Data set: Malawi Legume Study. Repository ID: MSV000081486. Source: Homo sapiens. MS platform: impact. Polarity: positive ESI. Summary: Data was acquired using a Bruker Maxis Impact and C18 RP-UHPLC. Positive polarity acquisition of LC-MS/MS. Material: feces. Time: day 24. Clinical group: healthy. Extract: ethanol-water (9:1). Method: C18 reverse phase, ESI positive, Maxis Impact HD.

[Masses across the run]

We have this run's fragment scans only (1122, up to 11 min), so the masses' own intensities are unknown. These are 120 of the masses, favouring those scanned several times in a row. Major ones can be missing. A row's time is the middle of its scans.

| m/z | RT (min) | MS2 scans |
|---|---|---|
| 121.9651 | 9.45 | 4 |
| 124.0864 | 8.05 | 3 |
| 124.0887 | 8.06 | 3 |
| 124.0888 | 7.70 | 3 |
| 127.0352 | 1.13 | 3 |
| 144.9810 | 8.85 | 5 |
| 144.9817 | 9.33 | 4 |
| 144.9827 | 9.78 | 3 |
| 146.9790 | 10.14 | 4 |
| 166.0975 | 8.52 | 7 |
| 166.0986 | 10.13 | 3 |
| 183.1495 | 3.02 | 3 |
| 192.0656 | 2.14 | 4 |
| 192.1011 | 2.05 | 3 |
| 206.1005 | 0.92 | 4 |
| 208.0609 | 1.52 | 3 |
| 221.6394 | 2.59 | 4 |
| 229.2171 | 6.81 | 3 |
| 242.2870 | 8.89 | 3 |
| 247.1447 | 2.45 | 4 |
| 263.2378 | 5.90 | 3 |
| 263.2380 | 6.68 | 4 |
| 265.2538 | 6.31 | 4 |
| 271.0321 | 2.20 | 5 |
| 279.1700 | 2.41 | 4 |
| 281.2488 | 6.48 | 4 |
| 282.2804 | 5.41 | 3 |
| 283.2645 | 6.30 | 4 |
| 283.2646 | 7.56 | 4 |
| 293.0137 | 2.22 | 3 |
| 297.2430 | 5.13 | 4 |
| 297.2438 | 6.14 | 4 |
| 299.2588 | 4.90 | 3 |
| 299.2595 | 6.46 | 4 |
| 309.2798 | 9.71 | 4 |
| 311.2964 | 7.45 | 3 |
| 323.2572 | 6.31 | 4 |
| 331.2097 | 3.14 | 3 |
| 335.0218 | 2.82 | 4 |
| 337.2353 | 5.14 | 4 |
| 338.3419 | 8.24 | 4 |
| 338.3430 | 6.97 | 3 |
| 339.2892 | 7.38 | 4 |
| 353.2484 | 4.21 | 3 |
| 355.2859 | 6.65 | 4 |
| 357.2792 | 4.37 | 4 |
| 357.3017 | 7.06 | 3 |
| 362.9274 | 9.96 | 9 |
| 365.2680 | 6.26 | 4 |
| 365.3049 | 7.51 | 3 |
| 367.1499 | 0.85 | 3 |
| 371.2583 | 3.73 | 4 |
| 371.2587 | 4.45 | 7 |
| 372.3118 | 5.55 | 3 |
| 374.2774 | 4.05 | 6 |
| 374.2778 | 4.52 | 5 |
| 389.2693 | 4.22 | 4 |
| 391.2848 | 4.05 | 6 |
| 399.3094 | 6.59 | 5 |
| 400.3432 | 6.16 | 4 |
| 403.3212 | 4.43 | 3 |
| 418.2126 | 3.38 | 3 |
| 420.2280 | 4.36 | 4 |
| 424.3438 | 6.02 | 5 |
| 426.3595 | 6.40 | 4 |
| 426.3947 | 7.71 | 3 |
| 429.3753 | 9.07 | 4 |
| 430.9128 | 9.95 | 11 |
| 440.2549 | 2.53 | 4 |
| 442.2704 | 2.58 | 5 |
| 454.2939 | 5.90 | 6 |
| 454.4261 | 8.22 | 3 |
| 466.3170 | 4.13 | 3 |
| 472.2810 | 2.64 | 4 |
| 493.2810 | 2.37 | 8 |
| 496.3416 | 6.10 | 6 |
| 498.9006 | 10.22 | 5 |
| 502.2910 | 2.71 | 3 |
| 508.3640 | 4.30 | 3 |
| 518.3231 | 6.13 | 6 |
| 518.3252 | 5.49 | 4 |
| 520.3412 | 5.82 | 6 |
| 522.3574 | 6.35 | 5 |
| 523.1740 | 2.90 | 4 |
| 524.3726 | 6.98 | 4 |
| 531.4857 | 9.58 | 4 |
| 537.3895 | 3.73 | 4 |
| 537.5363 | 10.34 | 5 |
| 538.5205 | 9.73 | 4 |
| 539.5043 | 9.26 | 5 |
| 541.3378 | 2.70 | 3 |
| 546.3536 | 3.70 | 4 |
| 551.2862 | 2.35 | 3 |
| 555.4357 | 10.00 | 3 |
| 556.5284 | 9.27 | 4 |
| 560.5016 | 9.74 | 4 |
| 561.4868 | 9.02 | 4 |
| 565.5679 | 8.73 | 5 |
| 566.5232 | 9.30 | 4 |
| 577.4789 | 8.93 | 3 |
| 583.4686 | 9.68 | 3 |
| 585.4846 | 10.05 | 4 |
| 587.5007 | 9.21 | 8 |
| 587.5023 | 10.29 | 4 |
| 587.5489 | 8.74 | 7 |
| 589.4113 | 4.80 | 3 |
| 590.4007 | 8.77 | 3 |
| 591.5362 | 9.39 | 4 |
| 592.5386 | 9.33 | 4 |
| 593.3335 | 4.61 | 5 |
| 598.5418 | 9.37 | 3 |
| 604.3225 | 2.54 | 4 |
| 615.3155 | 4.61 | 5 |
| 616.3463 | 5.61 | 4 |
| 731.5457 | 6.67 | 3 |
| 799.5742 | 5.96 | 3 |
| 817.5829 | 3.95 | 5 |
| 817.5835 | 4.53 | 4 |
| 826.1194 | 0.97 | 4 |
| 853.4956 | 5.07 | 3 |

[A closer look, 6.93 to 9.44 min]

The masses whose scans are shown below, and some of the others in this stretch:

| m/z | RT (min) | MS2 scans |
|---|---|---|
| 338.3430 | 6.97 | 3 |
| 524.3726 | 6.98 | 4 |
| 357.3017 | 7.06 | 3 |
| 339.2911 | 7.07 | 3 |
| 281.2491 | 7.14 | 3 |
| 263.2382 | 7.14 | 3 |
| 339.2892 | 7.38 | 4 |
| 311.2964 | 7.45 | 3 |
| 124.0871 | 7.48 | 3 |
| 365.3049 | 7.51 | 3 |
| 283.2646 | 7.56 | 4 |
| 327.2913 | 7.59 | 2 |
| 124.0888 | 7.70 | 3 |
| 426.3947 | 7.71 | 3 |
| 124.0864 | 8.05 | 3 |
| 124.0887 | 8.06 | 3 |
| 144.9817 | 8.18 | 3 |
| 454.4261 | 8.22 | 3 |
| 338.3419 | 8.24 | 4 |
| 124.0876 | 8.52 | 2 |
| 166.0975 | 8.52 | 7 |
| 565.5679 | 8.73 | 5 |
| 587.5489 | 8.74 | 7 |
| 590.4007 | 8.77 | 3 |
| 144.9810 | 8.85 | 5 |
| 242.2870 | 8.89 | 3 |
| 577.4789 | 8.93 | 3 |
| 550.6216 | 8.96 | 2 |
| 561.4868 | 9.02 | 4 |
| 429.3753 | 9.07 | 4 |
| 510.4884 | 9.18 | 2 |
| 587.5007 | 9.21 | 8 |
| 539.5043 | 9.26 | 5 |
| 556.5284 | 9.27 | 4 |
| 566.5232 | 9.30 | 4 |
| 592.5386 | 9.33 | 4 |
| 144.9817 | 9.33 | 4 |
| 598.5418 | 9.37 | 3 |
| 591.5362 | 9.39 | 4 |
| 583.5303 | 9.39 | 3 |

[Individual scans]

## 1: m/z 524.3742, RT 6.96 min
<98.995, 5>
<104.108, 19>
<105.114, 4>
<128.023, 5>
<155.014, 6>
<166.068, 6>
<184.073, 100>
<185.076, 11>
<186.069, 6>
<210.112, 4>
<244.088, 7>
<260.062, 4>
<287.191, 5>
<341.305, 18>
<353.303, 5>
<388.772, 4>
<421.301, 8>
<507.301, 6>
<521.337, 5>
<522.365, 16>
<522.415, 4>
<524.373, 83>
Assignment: LPC 18:0, C26H54NO7P, [M+H]+; lysophosphatidylcholine by its class-specific fragments.
Peak assignments: 104.108 = C5H14NO+; 184.073 = C5H15NO4P+; 210.112 = C11H16NO3+; 341.305 = C21H41O3+; 353.303 = C22H41O3+; 524.373 = precursor

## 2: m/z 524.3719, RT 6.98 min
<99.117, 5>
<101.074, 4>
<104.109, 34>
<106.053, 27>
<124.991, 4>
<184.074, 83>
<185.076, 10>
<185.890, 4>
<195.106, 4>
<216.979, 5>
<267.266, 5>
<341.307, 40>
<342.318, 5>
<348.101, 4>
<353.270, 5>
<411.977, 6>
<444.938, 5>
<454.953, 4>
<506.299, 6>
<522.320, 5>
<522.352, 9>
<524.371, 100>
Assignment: lysophosphatidylcholine; LPC 18:0; C26H54NO7P; [M+H]+.
Peak assignments: 99.117 = C7H15+; 341.307 = C21H41O3+; 342.318 = C24H40N+; 524.371 = precursor

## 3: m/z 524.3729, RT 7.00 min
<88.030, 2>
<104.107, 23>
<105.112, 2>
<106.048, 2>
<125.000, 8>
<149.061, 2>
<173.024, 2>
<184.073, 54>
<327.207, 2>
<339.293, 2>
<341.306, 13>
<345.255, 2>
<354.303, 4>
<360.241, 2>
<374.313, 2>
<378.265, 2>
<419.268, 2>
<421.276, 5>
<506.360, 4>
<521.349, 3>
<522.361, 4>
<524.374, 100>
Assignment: Level 3: LPC 18:0 | C26H54NO7P | [M+H]+.
Peak assignments: 104.107 = C5H14NO+; 125.000 = C2H6O4P+; 184.073 = C5H15NO4P+; 341.306 = C21H41O3+; 345.255 = C19H38O3P+; 354.303 = C21H40NO3+; 506.360 = C26H53NO6P+; 524.374 = precursor

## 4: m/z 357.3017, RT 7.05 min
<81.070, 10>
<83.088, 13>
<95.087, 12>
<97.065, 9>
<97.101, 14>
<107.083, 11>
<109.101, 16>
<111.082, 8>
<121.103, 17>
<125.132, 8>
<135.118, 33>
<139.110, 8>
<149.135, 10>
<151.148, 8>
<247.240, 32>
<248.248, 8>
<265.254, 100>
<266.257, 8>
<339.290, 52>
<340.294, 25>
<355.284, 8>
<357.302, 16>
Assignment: Tentative: MG 18:1 (C21H40O4, [M+H]+). Compound class: monoacylglycerol.
Peak assignments: 81.070 = C6H9+; 95.087 = C7H11+; 97.065 = C6H9O+; 97.101 = C7H13+; 109.101 = C8H13+; 111.082 = C7H11O+; 125.132 = C9H17+; 135.118 = C10H15+; 151.148 = C11H19+; 265.254 = C18H33O+; 339.290 = C21H39O3+; 357.302 = precursor

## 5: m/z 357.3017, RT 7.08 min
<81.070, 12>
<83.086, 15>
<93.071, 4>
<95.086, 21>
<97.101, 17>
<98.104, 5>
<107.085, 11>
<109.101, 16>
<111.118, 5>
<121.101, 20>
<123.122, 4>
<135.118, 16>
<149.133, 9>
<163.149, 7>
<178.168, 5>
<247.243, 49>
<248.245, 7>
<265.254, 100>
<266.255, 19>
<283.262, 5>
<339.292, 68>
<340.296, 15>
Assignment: C21H40O4, seen as [M+H]+: MG 18:1. (monoacylglycerol).
Peak assignments: 81.070 = C6H9+; 83.086 = C6H11+; 95.086 = C7H11+; 97.101 = C7H13+; 107.085 = C8H11+; 109.101 = C8H13+; 121.101 = C9H13+; 135.118 = C10H15+; 149.133 = C11H17+; 163.149 = C12H19+; 247.243 = C18H31+; 265.254 = C18H33O+; 283.262 = C18H35O2+; 339.292 = C21H39O3+

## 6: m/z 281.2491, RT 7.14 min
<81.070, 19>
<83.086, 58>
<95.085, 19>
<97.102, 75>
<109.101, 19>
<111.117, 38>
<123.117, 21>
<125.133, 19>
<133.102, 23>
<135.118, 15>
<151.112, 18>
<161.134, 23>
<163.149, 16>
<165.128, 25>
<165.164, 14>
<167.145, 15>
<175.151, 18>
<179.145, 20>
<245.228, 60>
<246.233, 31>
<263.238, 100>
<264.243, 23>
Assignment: Likely formula C18H32O2 ([M+H]+, ion C18H33O2+). (p = 0.84). Class: Fatty Acyls.
Peak assignments: 81.070 = C6H9+; 83.086 = C6H11+; 95.085 = C7H11+; 97.102 = C7H13+; 109.101 = C8H13+; 111.117 = C8H15+; 123.117 = C9H15+; 125.133 = C9H17+; 133.102 = C10H13+; 135.118 = C10H15+; 151.112 = C10H15O+; 163.149 = C12H19+; 165.128 = C11H17O+; 165.164 = C12H21+; 245.228 = C18H29+; 263.238 = C18H31O+

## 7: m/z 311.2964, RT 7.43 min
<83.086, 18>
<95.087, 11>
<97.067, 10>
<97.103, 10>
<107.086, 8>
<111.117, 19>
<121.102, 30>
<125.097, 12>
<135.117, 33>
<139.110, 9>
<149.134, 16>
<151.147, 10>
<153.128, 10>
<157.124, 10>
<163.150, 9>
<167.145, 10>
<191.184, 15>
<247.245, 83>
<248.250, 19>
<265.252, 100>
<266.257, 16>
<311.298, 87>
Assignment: Likely formula C20H38O2 ([M+H]+, ion C20H39O2+). (p = 0.97). Class: Fatty Acyls.
Peak assignments: 83.086 = C6H11+; 97.103 = C7H13+; 107.086 = C8H11+; 111.117 = C8H15+; 121.102 = C9H13+; 125.097 = C8H13O+; 135.117 = C10H15+; 151.147 = C11H19+; 153.128 = C10H17O+; 157.124 = C9H17O2+; 167.145 = C11H19O+; 265.252 = C18H33O+; 311.298 = precursor

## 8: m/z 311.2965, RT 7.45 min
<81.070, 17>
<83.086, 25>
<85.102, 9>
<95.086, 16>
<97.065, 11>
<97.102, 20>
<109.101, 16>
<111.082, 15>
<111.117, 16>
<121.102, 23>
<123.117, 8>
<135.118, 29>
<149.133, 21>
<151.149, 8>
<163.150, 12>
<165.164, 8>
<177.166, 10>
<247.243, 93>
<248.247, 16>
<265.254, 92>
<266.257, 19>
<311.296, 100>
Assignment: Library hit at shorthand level: FA 18:1 ethyl ester | C20H38O2 | [M+H]+. (fatty acid ester).
Peak assignments: 81.070 = C6H9+; 83.086 = C6H11+; 85.102 = C6H13+; 95.086 = C7H11+; 97.065 = C6H9O+; 97.102 = C7H13+; 109.101 = C8H13+; 111.117 = C8H15+; 121.102 = C9H13+; 123.117 = C9H15+; 135.118 = C10H15+; 149.133 = C11H17+; 151.149 = C11H19+; 163.150 = C12H19+; 165.164 = C12H21+; 247.243 = C18H31+; 265.254 = C18H33O+; 311.296 = precursor

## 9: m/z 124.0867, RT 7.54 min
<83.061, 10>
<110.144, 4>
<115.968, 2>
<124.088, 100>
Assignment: Ion formula C6H10N3+; adduct and structure open. (p = 0.97).
Peak assignments: 83.061 = C4H7N2+; 124.088 = precursor

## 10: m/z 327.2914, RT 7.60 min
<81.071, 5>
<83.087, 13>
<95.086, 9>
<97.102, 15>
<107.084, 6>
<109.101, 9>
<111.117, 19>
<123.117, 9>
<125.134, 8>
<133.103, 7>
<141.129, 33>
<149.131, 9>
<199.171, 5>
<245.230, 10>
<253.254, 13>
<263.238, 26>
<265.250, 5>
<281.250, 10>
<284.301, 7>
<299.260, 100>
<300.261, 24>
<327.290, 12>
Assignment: Likely formula C20H38O3 ([M+H]+, ion C20H39O3+). (p = 0.97).
Chance of each structure for C20H38O3 [M+H]+: ethyl 10-oxooctadecanoate, CCCCCCCCC(=O)CCCCCCCCC(=O)OCC: 0.25; not listed: 0.75
Peak assignments: 81.071 = C6H9+; 95.086 = C7H11+; 97.102 = C7H13+; 107.084 = C8H11+; 109.101 = C8H13+; 111.117 = C8H15+; 123.117 = C9H15+; 141.129 = C9H17O+; 199.171 = C12H23O2+; 253.254 = C17H33O+; 263.238 = C18H31O+; 281.250 = C18H33O2+; 299.260 = C18H35O3+; 327.290 = precursor

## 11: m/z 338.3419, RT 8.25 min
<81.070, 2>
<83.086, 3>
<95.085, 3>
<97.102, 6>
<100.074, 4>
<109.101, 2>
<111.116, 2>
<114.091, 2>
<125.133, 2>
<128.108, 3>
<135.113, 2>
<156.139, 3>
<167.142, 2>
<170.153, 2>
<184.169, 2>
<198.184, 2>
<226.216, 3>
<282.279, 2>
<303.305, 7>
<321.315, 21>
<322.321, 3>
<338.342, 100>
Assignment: C22H43NO, seen as [M+H]+: FA 22:1 amide. Class: fatty acid amide.
Peak assignments: 81.070 = C6H9+; 83.086 = C6H11+; 95.085 = C7H11+; 97.102 = C7H13+; 109.101 = C8H13+; 111.116 = C8H15+; 114.091 = C6H12NO+; 125.133 = C9H17+; 128.108 = C7H14NO+; 156.139 = C9H18NO+; 184.169 = C11H22NO+; 198.184 = C12H24NO+; 226.216 = C14H28NO+; 282.279 = C18H36NO+; 303.305 = C22H39+; 321.315 = C22H41O+; 338.342 = precursor

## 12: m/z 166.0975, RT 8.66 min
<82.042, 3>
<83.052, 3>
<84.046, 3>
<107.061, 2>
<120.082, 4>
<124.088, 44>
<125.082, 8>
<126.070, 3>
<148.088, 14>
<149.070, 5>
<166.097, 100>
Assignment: Likely formula C8H11N3O ([M+H]+, ion C8H12N3O+). (p = 0.84).
Chance of each structure for C8H11N3O [M+H]+: N-(2,5-dimethylpyrimidin-4-yl)acetamide, CC(=O)Nc1nc(C)ncc1C (in silico): 0.09; CC(=O)Nc1cnc(C)nc1C (in silico): 0.04; CC(=O)Nc1nc(C)cnc1C (in silico): 0.04; not listed: 0.83
Peak assignments: 107.061 = C6H7N2+; 124.088 = C6H10N3+; 148.088 = C8H10N3+; 166.097 = precursor

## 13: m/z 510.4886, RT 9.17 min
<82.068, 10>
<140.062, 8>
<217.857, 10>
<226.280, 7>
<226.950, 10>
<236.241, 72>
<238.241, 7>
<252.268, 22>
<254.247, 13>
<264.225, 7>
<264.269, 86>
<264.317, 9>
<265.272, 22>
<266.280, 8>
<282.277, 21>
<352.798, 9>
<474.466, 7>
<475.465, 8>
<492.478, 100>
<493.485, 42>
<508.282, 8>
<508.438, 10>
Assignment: Fragments are those of a ceramide. Mass fits Cer 18:1;O2/14:0, C32H63NO3, as [M+H]+.
Peak assignments: 252.268 = C17H34N+; 254.247 = C16H32NO+; 264.269 = C18H34N+; 282.277 = C18H36NO+; 474.466 = C32H60NO+; 492.478 = C32H62NO2+

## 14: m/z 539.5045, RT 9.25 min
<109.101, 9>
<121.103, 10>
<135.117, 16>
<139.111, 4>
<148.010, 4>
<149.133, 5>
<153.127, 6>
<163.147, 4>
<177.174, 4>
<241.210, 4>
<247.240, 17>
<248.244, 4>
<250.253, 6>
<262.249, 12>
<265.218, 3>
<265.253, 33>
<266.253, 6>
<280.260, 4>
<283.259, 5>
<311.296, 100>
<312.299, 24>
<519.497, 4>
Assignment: Ion formula C34H67O4+; adduct and structure open. (p = 1.00). Class: Fatty Acyls.
Peak assignments: 109.101 = C8H13+; 121.103 = C9H13+; 135.117 = C10H15+; 139.111 = C9H15O+; 149.133 = C11H17+; 153.127 = C10H17O+; 247.240 = C18H31+; 265.253 = C18H33O+; 311.296 = C20H39O2+

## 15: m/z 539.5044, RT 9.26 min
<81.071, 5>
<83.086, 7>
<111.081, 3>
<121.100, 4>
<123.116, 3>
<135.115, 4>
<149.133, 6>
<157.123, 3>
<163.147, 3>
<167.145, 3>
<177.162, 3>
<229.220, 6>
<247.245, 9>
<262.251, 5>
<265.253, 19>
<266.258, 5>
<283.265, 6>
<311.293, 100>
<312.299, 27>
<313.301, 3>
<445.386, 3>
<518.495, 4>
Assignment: Ion formula C34H67O4+; adduct and structure open. (p = 1.00). Class: Fatty Acyls.
Peak assignments: 81.071 = C6H9+; 83.086 = C6H11+; 149.133 = C11H17+; 265.253 = C18H33O+; 283.265 = C18H35O2+; 311.293 = C20H39O2+

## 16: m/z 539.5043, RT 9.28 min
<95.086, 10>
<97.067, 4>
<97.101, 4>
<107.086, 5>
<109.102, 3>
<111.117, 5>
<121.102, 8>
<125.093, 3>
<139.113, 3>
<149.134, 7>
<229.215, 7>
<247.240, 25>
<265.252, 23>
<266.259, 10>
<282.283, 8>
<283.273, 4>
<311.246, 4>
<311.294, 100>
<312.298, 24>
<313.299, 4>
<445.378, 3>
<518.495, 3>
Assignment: Ion formula C34H67O4+; adduct and structure open. (p = 1.00). Class: Fatty Acyls.
Peak assignments: 95.086 = C7H11+; 107.086 = C8H11+; 111.117 = C8H15+; 121.102 = C9H13+; 229.215 = C14H29O2+; 265.252 = C18H33O+; 311.294 = C20H39O2+

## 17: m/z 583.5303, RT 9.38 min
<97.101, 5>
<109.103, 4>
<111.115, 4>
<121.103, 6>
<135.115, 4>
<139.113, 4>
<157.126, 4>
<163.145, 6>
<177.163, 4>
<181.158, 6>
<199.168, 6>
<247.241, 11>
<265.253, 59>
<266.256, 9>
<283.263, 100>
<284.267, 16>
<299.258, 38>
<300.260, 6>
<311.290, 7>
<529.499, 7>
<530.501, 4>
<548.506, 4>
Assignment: Likely formula C36H70O5 ([M+H]+, ion C36H71O5+). (p = 0.96). Class: Fatty Acyls.
Chance of each structure for C36H70O5 [M+H]+: 12-(12-hydroxyoctadecanoyloxy)octadecanoic acid, CCCCCCC(O)CCCCCCCCCCC(=O)OC(CCCCCC)CCCCCCCCCCC(=O)O: 0.13; 12-(7-hydroxyoctadecanoyloxy)octadecanoic acid, CCCCCCCCCCCC(O)CCCCCC(=O)OC(CCCCCC)CCCCCCCCCCC(=O)O: 0.06; not listed: 0.81
Peak assignments: 97.101 = C7H13+; 109.103 = C8H13+; 181.158 = C12H21O+; 199.168 = C12H23O2+; 247.241 = C18H31+; 265.253 = C18H33O+; 283.263 = C18H35O2+; 299.258 = C18H35O3+; 529.499 = C36H65O2+

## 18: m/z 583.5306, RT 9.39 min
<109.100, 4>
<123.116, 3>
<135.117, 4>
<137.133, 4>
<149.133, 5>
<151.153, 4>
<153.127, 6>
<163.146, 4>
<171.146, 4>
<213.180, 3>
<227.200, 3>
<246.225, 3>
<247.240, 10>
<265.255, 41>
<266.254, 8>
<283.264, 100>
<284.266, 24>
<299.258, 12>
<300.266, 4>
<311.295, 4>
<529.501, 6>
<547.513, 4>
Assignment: Likely formula C36H70O5 ([M+H]+, ion C36H71O5+). (p = 0.95). Class: Fatty Acyls.
Chance of each structure for C36H70O5 [M+H]+: 12-(12-hydroxyoctadecanoyloxy)octadecanoic acid, CCCCCCC(O)CCCCCCCCCCC(=O)OC(CCCCCC)CCCCCCCCCCC(=O)O: 0.13; 12-(7-hydroxyoctadecanoyloxy)octadecanoic acid, CCCCCCCCCCCC(O)CCCCCC(=O)OC(CCCCCC)CCCCCCCCCCC(=O)O: 0.06; not listed: 0.81
Peak assignments: 135.117 = C10H15+; 149.133 = C11H17+; 153.127 = C10H17O+; 265.255 = C18H33O+; 283.264 = C18H35O2+; 299.258 = C18H35O3+; 529.501 = C36H65O2+

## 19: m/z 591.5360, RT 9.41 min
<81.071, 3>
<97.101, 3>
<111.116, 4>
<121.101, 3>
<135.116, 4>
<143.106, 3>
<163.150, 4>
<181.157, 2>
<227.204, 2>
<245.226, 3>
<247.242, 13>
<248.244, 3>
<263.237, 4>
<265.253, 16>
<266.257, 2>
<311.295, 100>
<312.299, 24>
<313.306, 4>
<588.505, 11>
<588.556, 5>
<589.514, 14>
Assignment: Ion formula C38H71O4+; adduct and structure open. (p = 0.98). Class: Fatty Acyls.
Peak assignments: 111.116 = C8H15+; 247.242 = C18H31+; 263.237 = C18H31O+; 265.253 = C18H33O+; 311.295 = C20H39O2+

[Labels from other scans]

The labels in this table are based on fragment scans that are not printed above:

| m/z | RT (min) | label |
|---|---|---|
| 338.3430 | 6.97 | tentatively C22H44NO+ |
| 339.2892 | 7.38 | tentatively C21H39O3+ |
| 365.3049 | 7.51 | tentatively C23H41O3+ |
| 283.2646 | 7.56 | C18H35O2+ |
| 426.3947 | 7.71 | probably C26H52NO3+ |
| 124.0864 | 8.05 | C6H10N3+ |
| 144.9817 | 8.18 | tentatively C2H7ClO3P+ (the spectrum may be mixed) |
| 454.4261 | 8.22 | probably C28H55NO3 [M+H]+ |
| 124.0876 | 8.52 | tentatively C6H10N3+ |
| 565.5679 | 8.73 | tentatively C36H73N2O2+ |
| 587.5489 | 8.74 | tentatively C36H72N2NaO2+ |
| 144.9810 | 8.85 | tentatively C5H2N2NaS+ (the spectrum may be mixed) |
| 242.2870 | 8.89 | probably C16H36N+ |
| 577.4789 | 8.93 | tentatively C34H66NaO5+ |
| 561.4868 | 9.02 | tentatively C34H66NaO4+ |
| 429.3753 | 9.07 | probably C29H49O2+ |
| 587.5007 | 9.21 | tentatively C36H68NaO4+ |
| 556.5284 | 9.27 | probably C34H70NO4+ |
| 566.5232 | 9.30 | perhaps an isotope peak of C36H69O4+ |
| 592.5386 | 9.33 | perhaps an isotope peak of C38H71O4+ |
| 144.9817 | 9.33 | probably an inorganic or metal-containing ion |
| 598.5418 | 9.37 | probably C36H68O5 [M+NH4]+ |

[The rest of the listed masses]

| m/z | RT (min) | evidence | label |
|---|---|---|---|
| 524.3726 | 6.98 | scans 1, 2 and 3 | LPC 18:0, C26H54NO7P [M+H]+ |
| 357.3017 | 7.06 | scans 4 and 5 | putatively MG 18:1, C21H40O4 [M+H]+ |
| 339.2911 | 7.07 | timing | probably [M+H-H2O]+ of the molecule that gives 357.3017 (putatively MG 18:1) |
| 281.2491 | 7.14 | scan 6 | probably C18H32O2 [M+H]+ |
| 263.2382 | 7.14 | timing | probably [M+H-H2O]+ of the molecule that gives 281.2491 (C18H32O2) |
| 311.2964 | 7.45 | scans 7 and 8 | putatively FA 18:1 ethyl ester, C20H38O2 [M+H]+ |
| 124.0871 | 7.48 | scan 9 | C6H10N3+ |
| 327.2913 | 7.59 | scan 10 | probably C20H38O3 [M+H]+ |
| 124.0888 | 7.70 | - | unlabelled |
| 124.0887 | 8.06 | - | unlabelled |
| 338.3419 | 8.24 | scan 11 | putatively FA 22:1 amide, C22H43NO [M+H]+, usually a lab contaminant |
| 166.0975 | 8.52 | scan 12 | probably C8H11N3O [M+H]+ |
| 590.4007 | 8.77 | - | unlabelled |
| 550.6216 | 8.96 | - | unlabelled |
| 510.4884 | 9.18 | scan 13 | Cer 18:1;O2/14:0, C32H63NO3 [M+H]+ |
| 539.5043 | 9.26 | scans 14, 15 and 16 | C34H67O4+ |
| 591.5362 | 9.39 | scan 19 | C38H71O4+ |
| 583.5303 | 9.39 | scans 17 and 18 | probably C36H70O5 [M+H]+ |

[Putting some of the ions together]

- At 7.06 min, 2 masses probably come from one molecule, putatively MG 18:1 (C21H40O4): 357.3017 [M+H]+ and 339.2911 [M+H-H2O]+.
- At 7.14 min, 2 masses probably come from one molecule, C18H32O2: 281.2491 [M+H]+ and 263.2382 [M+H-H2O]+.